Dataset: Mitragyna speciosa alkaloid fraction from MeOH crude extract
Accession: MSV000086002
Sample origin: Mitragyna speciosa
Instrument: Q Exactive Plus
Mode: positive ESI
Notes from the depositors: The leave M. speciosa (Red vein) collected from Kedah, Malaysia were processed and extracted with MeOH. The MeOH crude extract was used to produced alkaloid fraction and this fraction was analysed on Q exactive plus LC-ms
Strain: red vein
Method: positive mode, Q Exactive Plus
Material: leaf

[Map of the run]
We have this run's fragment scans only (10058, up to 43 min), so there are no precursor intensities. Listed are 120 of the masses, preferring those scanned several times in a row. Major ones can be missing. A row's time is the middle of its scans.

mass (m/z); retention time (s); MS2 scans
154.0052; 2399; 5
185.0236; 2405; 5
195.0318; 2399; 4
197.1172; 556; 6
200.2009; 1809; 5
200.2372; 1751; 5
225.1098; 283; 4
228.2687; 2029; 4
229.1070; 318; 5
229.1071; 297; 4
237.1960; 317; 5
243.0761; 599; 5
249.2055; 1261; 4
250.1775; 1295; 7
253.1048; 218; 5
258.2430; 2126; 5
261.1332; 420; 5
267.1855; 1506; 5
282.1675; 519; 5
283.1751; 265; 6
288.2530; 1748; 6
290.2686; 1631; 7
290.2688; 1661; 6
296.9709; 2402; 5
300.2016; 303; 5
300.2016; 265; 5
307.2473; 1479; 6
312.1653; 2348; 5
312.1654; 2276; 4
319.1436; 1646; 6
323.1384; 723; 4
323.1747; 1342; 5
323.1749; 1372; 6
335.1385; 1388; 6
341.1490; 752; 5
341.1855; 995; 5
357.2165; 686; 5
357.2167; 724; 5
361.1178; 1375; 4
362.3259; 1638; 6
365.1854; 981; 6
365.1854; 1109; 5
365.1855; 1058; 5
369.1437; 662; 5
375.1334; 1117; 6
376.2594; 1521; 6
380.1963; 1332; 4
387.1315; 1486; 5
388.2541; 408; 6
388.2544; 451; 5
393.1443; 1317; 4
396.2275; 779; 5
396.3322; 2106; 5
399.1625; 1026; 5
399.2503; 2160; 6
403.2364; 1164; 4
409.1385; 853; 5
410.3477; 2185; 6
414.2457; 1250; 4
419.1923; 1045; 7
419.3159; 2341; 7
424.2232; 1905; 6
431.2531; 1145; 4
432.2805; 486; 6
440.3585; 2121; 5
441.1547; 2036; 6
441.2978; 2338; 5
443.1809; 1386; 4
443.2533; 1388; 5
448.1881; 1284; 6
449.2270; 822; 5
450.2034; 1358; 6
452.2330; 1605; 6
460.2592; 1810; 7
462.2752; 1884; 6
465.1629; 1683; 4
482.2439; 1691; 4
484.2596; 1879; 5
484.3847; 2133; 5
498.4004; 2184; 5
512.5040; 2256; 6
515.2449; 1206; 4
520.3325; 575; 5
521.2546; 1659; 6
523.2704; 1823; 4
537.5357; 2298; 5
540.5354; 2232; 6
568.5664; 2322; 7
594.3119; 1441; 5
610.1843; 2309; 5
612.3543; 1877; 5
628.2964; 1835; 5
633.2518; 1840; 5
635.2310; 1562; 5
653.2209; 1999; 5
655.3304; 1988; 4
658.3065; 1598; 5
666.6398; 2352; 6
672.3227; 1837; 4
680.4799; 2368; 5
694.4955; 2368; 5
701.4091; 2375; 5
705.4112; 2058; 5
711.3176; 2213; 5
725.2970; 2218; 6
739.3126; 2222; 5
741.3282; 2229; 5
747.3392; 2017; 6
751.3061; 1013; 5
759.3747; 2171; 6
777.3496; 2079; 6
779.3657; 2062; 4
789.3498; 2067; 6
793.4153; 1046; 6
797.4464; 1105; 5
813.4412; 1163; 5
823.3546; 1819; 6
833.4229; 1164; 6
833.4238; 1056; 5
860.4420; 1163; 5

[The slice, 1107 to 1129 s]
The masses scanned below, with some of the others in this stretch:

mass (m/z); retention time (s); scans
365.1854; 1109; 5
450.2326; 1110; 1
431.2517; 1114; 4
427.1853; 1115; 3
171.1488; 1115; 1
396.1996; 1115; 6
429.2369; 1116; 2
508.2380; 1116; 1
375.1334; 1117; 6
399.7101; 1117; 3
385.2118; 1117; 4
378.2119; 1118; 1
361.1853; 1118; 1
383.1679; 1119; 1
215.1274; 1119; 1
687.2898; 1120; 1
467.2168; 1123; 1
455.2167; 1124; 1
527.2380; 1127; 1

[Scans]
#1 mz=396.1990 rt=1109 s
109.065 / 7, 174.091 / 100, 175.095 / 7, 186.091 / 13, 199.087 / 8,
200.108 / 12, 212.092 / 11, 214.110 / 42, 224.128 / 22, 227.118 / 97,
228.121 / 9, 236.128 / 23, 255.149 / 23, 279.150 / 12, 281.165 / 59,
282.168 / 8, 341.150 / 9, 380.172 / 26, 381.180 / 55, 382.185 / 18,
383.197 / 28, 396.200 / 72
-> Likely formula C23H26N2O4 ([M+H]+, ion C23H27N2O4+). What was isolated is the M+1 isotope of that ion. Confidence 0.77.

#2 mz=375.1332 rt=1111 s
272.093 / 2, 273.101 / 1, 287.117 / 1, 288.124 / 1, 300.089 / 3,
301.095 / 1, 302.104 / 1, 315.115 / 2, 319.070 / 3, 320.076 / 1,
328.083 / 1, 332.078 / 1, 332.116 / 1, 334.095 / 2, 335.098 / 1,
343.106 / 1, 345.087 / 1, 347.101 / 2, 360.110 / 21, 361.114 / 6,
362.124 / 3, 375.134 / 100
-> Likely formula C22H18N2O4 ([M+H]+, ion C22H19N2O4+). Confidence 0.72.
Candidates for C22H18N2O4 [M+H]+, with the chance of each:
  10% COC(=O)c1cccc2c(=O)n3c(cc12)-c1[nH]c2cc(OC)ccc2c1CC3
  5% COC(=O)c1cc2c(=O)n3c(cc2cc1OC)-c1[nH]c2ccccc2c1CC3
  85% not listed
Peak assignments:
  272.093 C15H14NO4+
  273.101 C18H13N2O+
  287.117 C19H15N2O+ loss of C3H4O3
  300.089 C19H12N2O2+•
  315.115 C20H15N2O2+ loss of C2H4O2
  319.070 C18H11N2O4+ loss of C4H8
  334.095 C19H14N2O4+•
  343.106 C21H15N2O3+ loss of CH4O
  347.101 C20H15N2O4+ loss of C2H4
  360.110 C21H16N2O4+•
  362.124 C21H18N2O4+•
  375.134 precursor

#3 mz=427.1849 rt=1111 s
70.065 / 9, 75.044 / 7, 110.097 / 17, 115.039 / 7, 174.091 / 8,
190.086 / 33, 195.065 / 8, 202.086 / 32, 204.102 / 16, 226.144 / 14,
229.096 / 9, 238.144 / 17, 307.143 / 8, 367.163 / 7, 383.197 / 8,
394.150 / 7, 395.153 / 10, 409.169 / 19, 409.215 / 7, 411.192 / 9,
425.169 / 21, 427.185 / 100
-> Neutral losses: CO2 to 383.197, C2H4O2 to 367.163. Fragments with one fitting formula: 115.039 C5H7O3+, 110.097 C7H12N+, 75.044 C3H7O2+, 70.065 C4H8N+.

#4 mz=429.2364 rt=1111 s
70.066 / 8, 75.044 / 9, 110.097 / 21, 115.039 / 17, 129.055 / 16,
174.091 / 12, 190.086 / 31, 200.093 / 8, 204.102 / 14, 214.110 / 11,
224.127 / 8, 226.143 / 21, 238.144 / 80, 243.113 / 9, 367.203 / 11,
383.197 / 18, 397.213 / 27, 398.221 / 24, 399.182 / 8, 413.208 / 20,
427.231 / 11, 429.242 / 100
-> Fragments with one fitting formula: 115.039 C5H7O3+, 110.097 C7H12N+, 75.044 C3H7O2+, 70.066 C4H8N+.

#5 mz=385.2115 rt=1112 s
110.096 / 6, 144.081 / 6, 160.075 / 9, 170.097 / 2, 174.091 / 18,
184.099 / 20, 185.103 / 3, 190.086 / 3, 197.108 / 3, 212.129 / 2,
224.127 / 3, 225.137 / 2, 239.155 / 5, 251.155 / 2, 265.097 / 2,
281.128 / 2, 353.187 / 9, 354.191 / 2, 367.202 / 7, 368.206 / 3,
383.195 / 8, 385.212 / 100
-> Ion formula C22H29N2O4+; adduct and structure open. Confidence 1.00.
Peak assignments:
  110.096 C7H12N+
  144.081 C10H10N+
  160.075 C10H10NO+
  170.097 C12H12N+
  174.091 C11H12NO+
  184.099 C12H12N2+•
  190.086 C11H12NO2+
  197.108 C13H13N2+
  212.129 C11H18NO3+
  224.127 C12H18NO3+
  225.137 C12H19NO3+•
  239.155 C16H19N2+
  251.155 C17H19N2+
  281.128 C17H17N2O2+
  353.187 C21H25N2O3+ loss of CH4O
  367.202 C22H27N2O3+ loss of H2O
  385.212 precursor

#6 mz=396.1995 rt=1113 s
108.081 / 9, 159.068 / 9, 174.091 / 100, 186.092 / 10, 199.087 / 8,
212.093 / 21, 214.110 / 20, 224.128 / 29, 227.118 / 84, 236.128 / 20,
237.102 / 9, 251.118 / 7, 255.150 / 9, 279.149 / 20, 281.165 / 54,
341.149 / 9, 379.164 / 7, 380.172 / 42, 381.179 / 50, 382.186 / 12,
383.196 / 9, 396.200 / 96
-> Likely formula C23H26N2O4 ([M+H]+, ion C23H27N2O4+). What was isolated is the M+1 isotope of that ion. Confidence 0.75.

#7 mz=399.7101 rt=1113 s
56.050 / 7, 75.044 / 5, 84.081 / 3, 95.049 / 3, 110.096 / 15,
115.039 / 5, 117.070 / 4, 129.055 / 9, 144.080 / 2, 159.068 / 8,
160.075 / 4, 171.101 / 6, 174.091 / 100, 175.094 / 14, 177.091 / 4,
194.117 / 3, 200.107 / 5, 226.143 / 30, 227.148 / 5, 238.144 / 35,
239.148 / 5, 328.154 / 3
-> Fragments with one fitting formula: 110.096 C7H12N+, 75.044 C3H7O2+, 56.050 C3H6N+.

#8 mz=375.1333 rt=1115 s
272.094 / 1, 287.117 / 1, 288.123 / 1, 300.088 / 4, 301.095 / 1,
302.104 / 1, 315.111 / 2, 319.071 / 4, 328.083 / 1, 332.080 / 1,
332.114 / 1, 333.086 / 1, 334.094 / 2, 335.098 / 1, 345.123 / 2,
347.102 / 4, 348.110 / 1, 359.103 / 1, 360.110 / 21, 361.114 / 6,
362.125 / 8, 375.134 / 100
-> Best ion formula, uncertain: C22H19N2O4+. This scan alone may not settle the call. Confidence 0.78.
Candidates for C22H18N2O4 [M+H]+, with the chance of each:
  7% COC(=O)c1cccc2c(=O)n3c(cc12)-c1[nH]c2cc(OC)ccc2c1CC3
  4% COC(=O)c1cc2c(=O)n3c(cc2cc1OC)-c1[nH]c2ccccc2c1CC3
  89% not listed
Peak assignments:
  287.117 C19H15N2O+ loss of C3H4O3
  300.088 C19H12N2O2+•
  319.071 C18H11N2O4+ loss of C4H8
  333.086 C19H13N2O4+ loss of C3H6
  334.094 C19H14N2O4+•
  345.123 C21H17N2O3+ loss of CH2O
  347.102 C20H15N2O4+ loss of C2H4
  359.103 C21H15N2O4+ loss of CH4
  360.110 C21H16N2O4+•
  362.125 C21H18N2O4+•
  375.134 precursor

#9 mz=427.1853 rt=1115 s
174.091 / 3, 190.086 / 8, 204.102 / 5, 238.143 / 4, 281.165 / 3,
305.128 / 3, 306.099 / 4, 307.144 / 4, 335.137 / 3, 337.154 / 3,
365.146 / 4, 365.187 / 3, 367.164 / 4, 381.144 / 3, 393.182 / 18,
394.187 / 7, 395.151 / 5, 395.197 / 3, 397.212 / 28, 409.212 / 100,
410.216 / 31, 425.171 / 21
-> Best ion formula, uncertain: C23H27N2O6+. Much of the strong signal is not assigned to this ion.

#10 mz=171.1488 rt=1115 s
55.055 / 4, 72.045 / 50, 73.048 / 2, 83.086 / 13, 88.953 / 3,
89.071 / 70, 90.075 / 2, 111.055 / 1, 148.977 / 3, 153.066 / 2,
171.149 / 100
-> Likely formula C9H18N2O ([M+H]+, ion C9H19N2O+). Confidence 0.90.
Candidates for C9H18N2O [M+H]+, with the chance of each:
  14% 3-Cyclohexyl-1,1-dimethylurea, CN(C)C(=O)NC1CCCCC1
  86% not listed
Peak assignments:
  55.055 C4H7+
  72.045 C3H6NO+ loss of C6H13N
  83.086 C6H11+ loss of C3H8N2O
  89.071 C3H9N2O+ loss of C6H10
  171.149 precursor

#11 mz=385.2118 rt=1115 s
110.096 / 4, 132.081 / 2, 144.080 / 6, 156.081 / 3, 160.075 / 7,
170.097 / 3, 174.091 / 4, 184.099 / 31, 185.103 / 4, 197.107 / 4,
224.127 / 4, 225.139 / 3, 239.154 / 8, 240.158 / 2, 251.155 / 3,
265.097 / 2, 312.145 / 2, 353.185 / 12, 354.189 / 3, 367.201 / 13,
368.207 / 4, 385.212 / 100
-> Ion formula C22H29N2O4+; adduct and structure open. Confidence 1.00. Likely class: Corynanthean-type alkaloids.
Peak assignments:
  110.096 C7H12N+
  132.081 C9H10N+
  144.080 C10H10N+
  156.081 C11H10N+
  160.075 C10H10NO+
  170.097 C12H12N+
  174.091 C11H12NO+
  184.099 C12H12N2+•
  197.107 C13H13N2+
  224.127 C12H18NO3+
  225.139 C15H17N2+
  239.154 C16H19N2+
  251.155 C17H19N2+
  353.185 C21H25N2O3+ loss of CH4O
  367.201 C22H27N2O3+ loss of H2O
  385.212 precursor

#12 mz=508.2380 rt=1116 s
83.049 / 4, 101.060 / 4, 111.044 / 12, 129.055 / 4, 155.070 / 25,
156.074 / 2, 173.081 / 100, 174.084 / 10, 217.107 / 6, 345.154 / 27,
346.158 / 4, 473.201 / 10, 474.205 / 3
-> Likely formula C22H34O12 ([M+NH4]+, ion C22H38NO12+). Confidence 0.89. Likely class: Carboxylic acids and derivatives.
Candidates for C22H34O12 [M+NH4]+, with the chance of each:
  19% O=C(O)CCCCC(=O)OCCOC(=O)CCCCC(=O)OCCOC(=O)CCCCC(=O)O (in silico)
  3% bis[2-[2-(4-oxobutanoyloxy)ethoxy]ethyl] hexanedioate, O=CCCC(=O)OCCOCCOC(=O)CCCCC(=O)OCCOCCOC(=O)CCC=O
  78% not listed
Peak assignments:
  111.044 C6H7O2+
  155.070 C8H11O3+
  173.081 C8H13O4+
  217.107 C10H17O5+
  345.154 C16H25O8+
  473.201 C22H33O11+ loss of H2O + NH3

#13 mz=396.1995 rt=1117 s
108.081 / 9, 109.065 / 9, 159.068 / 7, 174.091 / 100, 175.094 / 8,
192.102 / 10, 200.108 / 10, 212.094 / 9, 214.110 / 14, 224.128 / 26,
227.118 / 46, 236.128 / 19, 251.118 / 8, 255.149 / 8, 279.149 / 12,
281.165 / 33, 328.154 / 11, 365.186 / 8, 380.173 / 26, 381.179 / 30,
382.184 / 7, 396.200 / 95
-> Likely formula C23H26N2O4 ([M+H]+, ion C23H27N2O4+). What was isolated is the M+1 isotope of that ion. Confidence 0.70.

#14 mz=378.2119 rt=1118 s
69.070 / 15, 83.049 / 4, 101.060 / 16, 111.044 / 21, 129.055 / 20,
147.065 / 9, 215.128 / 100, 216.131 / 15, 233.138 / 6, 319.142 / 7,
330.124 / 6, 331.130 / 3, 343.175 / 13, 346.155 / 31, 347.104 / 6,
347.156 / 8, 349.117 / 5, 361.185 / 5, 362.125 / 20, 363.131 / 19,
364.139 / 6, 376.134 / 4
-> Likely formula C17H28O8 ([M+NH4]+, ion C17H32NO8+). Confidence 0.92. Likely class: Carboxylic acids and derivatives.
Candidates for C17H28O8 [M+NH4]+, with the chance of each:
  48% CC(C)(COC(=O)CCCCC(=O)O)COC(=O)CCCCC(=O)O
  11% 6-[5-(5-carboxypentanoyloxy)pentoxy]-6-oxohexanoic acid, O=C(O)CCCCC(=O)OCCCCCOC(=O)CCCCC(=O)O
  6% 6-[3-(5-carboxypentanoyloxy)pentoxy]-6-oxohexanoic acid, CCC(CCOC(=O)CCCCC(=O)O)OC(=O)CCCCC(=O)O
  5% 6-[4-(5-carboxypentanoyloxy)pentoxy]-6-oxohexanoic acid, CC(CCCOC(=O)CCCCC(=O)O)OC(=O)CCCCC(=O)O
  4% 6-[2-(5-carboxypentanoyloxy)pentoxy]-6-oxohexanoic acid, CCCC(COC(=O)CCCCC(=O)O)OC(=O)CCCCC(=O)O
  26% not listed
Peak assignments:
  69.070 C5H9+
  83.049 C5H7O+
  101.060 C5H9O2+
  111.044 C6H7O2+
  129.055 C6H9O3+
  147.065 C6H11O4+
  215.128 C11H19O4+
  233.138 C11H21O5+
  343.175 C17H27O7+ loss of H2O + NH3
  361.185 C17H29O8+ loss of NH3

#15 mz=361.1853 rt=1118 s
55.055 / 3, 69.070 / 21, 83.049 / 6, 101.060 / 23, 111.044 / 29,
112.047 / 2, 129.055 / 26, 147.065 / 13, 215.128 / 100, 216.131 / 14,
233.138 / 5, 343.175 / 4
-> Comes out with scan 14, and together they fit one molecule, C17H28O8, as [M+NH4]+ there and [M+H]+ here. That would make the ion C17H29O8+.
Peak assignments:
  69.070 C5H9+
  83.049 C5H7O+
  101.060 C5H9O2+
  111.044 C6H7O2+
  129.055 C6H9O3+
  147.065 C6H11O4+
  215.128 C11H19O4+
  233.138 C11H21O5+
  343.175 C17H27O7+ loss of H2O

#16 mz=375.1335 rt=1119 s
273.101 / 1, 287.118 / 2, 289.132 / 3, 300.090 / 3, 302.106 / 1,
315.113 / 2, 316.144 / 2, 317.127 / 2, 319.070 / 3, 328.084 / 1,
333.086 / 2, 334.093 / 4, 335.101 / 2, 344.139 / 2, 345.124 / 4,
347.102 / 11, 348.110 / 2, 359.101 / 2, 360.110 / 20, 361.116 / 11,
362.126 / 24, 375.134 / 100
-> Best ion formula, uncertain: C22H19N2O4+. This scan alone may not settle the call. Confidence 0.74.
Peak assignments:
  273.101 C18H13N2O+
  287.118 C19H15N2O+ loss of C3H4O3
  289.132 C19H17N2O+ loss of C3H2O3
  300.090 C19H12N2O2+•
  315.113 C20H15N2O2+ loss of C2H4O2
  317.127 C20H17N2O2+ loss of C2H2O2
  319.070 C18H11N2O4+ loss of C4H8
  333.086 C19H13N2O4+ loss of C3H6
  334.093 C19H14N2O4+•
  335.101 C19H15N2O4+ loss of C3H4
  345.124 C21H17N2O3+ loss of CH2O
  347.102 C20H15N2O4+ loss of C2H4
  359.101 C21H15N2O4+ loss of CH4
  360.110 C21H16N2O4+•
  362.126 C21H18N2O4+•
  375.134 precursor

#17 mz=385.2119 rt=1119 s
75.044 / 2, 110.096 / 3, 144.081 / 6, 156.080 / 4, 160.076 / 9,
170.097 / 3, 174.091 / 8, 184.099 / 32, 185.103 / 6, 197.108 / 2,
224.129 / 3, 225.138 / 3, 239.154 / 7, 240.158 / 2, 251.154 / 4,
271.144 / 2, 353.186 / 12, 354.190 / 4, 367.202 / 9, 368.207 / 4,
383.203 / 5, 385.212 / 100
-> Ion formula C22H29N2O4+; adduct and structure open. Confidence 1.00.
Peak assignments:
  75.044 C3H7O2+
  110.096 C7H12N+
  144.081 C10H10N+
  156.080 C11H10N+
  160.076 C10H10NO+
  170.097 C12H12N+
  174.091 C11H12NO+
  184.099 C12H12N2+•
  197.108 C13H13N2+
  224.129 C12H18NO3+
  225.138 C15H17N2+
  239.154 C16H19N2+
  251.154 C17H19N2+
  271.144 C16H19N2O2+
  353.186 C21H25N2O3+ loss of CH4O
  367.202 C22H27N2O3+ loss of H2O
  385.212 precursor

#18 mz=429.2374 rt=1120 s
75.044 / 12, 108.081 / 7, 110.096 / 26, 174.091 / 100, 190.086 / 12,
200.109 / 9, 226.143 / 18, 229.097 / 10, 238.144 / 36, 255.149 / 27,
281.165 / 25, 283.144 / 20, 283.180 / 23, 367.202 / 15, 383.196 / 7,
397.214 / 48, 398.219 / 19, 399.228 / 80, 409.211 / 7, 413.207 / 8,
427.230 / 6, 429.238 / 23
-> Best ion formula, uncertain: C24H33N2O5+. Confidence 0.81.
Peak assignments:
  75.044 C3H7O2+
  108.081 C7H10N+
  110.096 C7H12N+
  174.091 C11H12NO+
  190.086 C11H12NO2+
  226.143 C12H20NO3+
  229.097 C13H13N2O2+
  238.144 C13H20NO3+
  255.149 C16H19N2O+
  281.165 C18H21N2O+
  283.144 C17H19N2O2+
  283.180 C18H23N2O+
  367.202 C22H27N2O3+ loss of C2H6O2
  383.196 C22H27N2O4+ loss of C2H6O
  397.214 C23H29N2O4+ loss of CH4O
  399.228 C23H31N2O4+ loss of CH2O
  413.207 C23H29N2O5+ loss of CH4
  429.238 precursor

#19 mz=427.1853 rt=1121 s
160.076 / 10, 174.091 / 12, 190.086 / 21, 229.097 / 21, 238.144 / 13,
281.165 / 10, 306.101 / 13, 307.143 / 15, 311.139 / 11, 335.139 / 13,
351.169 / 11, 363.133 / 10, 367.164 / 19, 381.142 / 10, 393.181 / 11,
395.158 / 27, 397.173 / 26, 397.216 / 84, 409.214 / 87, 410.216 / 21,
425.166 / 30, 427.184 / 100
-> Best ion formula, uncertain: C23H27N2O6+.

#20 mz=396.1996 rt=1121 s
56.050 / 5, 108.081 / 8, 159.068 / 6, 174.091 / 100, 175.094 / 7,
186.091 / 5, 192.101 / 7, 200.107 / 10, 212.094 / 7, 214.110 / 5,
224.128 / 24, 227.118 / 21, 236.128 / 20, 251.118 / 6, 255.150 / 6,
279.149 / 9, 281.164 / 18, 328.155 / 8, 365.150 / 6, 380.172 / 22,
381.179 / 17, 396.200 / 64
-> Likely formula C23H26N2O4 ([M+H]+, ion C23H27N2O4+). What was isolated is the M+1 isotope of that ion. Confidence 0.78.

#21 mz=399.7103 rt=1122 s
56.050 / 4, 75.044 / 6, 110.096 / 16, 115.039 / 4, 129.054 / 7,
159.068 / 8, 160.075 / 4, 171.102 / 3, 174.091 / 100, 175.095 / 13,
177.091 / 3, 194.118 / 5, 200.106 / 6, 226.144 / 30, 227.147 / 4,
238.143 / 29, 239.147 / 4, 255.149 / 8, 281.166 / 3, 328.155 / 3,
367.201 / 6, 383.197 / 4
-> Fragments with one fitting formula: 110.096 C7H12N+, 75.044 C3H7O2+.

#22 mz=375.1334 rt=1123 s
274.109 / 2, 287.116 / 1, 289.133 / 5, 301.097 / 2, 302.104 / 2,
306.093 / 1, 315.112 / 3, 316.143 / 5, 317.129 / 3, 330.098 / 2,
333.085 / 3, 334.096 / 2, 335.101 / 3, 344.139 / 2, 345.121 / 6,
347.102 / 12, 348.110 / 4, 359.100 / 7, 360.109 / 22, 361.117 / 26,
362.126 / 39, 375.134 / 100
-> Ranked ion formulas (unconfirmed): C22H19N2O4+, score 0.51. Assuming C22H19N2O4+: fragments: 361.117 C21H17N2O4+, 347.102 C20H15N2O4+, 335.101 C19H15N2O4+, 333.085 C19H13N2O4+, 317.129 C20H17N2O2+, 315.112 C20H15N2O2+, 301.097 C19H13N2O2+, 289.133 C19H17N2O+. Neutral losses: C2H4 to 347.102, C3H2O3 to 289.133.

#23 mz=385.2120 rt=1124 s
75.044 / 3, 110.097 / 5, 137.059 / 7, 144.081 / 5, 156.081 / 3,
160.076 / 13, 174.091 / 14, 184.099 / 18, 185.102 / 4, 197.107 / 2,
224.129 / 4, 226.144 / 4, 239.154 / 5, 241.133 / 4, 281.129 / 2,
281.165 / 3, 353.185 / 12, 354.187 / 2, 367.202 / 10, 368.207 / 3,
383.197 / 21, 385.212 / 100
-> Ion formula C22H29N2O4+; adduct and structure open. Confidence 1.00.
Peak assignments:
  75.044 C3H7O2+
  110.097 C7H12N+
  137.059 C8H9O2+
  144.081 C10H10N+
  156.081 C11H10N+
  160.076 C10H10NO+
  174.091 C11H12NO+
  184.099 C12H12N2+•
  197.107 C13H13N2+
  224.129 C12H18NO3+
  226.144 C12H20NO3+
  239.154 C16H19N2+
  241.133 C15H17N2O+
  281.129 C17H17N2O2+
  281.165 C18H21N2O+
  353.185 C21H25N2O3+ loss of CH4O
  367.202 C22H27N2O3+ loss of H2O
  385.212 precursor

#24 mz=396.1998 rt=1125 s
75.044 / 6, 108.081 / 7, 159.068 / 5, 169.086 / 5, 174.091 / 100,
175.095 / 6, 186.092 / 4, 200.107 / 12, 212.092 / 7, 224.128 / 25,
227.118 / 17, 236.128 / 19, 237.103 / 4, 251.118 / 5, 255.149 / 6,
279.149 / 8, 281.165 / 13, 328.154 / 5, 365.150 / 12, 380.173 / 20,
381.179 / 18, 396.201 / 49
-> Likely formula C23H26N2O4 ([M+H]+, ion C23H27N2O4+). What was isolated is the M+1 isotope of that ion. Confidence 0.79.

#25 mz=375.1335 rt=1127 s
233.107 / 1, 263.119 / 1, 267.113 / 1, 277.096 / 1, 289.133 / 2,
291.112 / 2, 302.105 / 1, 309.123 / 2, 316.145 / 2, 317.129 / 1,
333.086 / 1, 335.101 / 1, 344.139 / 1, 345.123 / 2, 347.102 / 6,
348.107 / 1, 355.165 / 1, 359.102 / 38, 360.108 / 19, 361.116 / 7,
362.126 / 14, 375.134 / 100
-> Ranked ion formulas (unconfirmed): C18H25NaO5P+, score 0.09. Neutral losses: C2H4 to 347.102.

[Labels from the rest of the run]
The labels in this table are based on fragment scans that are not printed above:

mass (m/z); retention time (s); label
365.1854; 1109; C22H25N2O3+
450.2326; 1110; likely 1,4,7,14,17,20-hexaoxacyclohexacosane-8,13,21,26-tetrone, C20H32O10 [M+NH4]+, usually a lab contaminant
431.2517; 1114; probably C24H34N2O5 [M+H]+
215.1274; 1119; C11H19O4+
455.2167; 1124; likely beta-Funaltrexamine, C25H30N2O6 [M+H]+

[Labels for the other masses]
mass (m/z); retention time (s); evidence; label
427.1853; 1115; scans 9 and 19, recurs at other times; tentatively C23H27N2O6+ (the spectrum may be mixed) (perhaps background, or a peak's tail)
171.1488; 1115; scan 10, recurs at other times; probably C9H18N2O [M+H]+ (perhaps background, or a peak's tail)
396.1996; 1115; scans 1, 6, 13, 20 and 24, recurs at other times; perhaps an isotope peak of C23H27N2O4+ (perhaps background, or a peak's tail)
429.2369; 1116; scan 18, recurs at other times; tentatively C24H33N2O5+ (perhaps background, or a peak's tail)
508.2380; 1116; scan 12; probably C22H34O12 [M+NH4]+
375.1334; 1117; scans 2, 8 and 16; probably C22H18N2O4 [M+H]+
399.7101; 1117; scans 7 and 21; not assigned
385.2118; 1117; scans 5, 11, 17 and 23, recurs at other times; C22H29N2O4+ (perhaps background, or a peak's tail)
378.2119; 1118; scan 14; probably C17H28O8 [M+NH4]+
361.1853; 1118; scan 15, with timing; probably [M+H]+ of the molecule that gives 378.2119 (C17H28O8)
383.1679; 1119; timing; probably [M+Na]+ of the molecule that gives 378.2119 (C17H28O8)
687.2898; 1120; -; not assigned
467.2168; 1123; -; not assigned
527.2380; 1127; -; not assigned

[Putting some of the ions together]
- At 1118 s, 3 masses probably come from one molecule, C17H28O8: 378.2119 [M+NH4]+, 361.1853 [M+H]+ and 383.1679 [M+Na]+.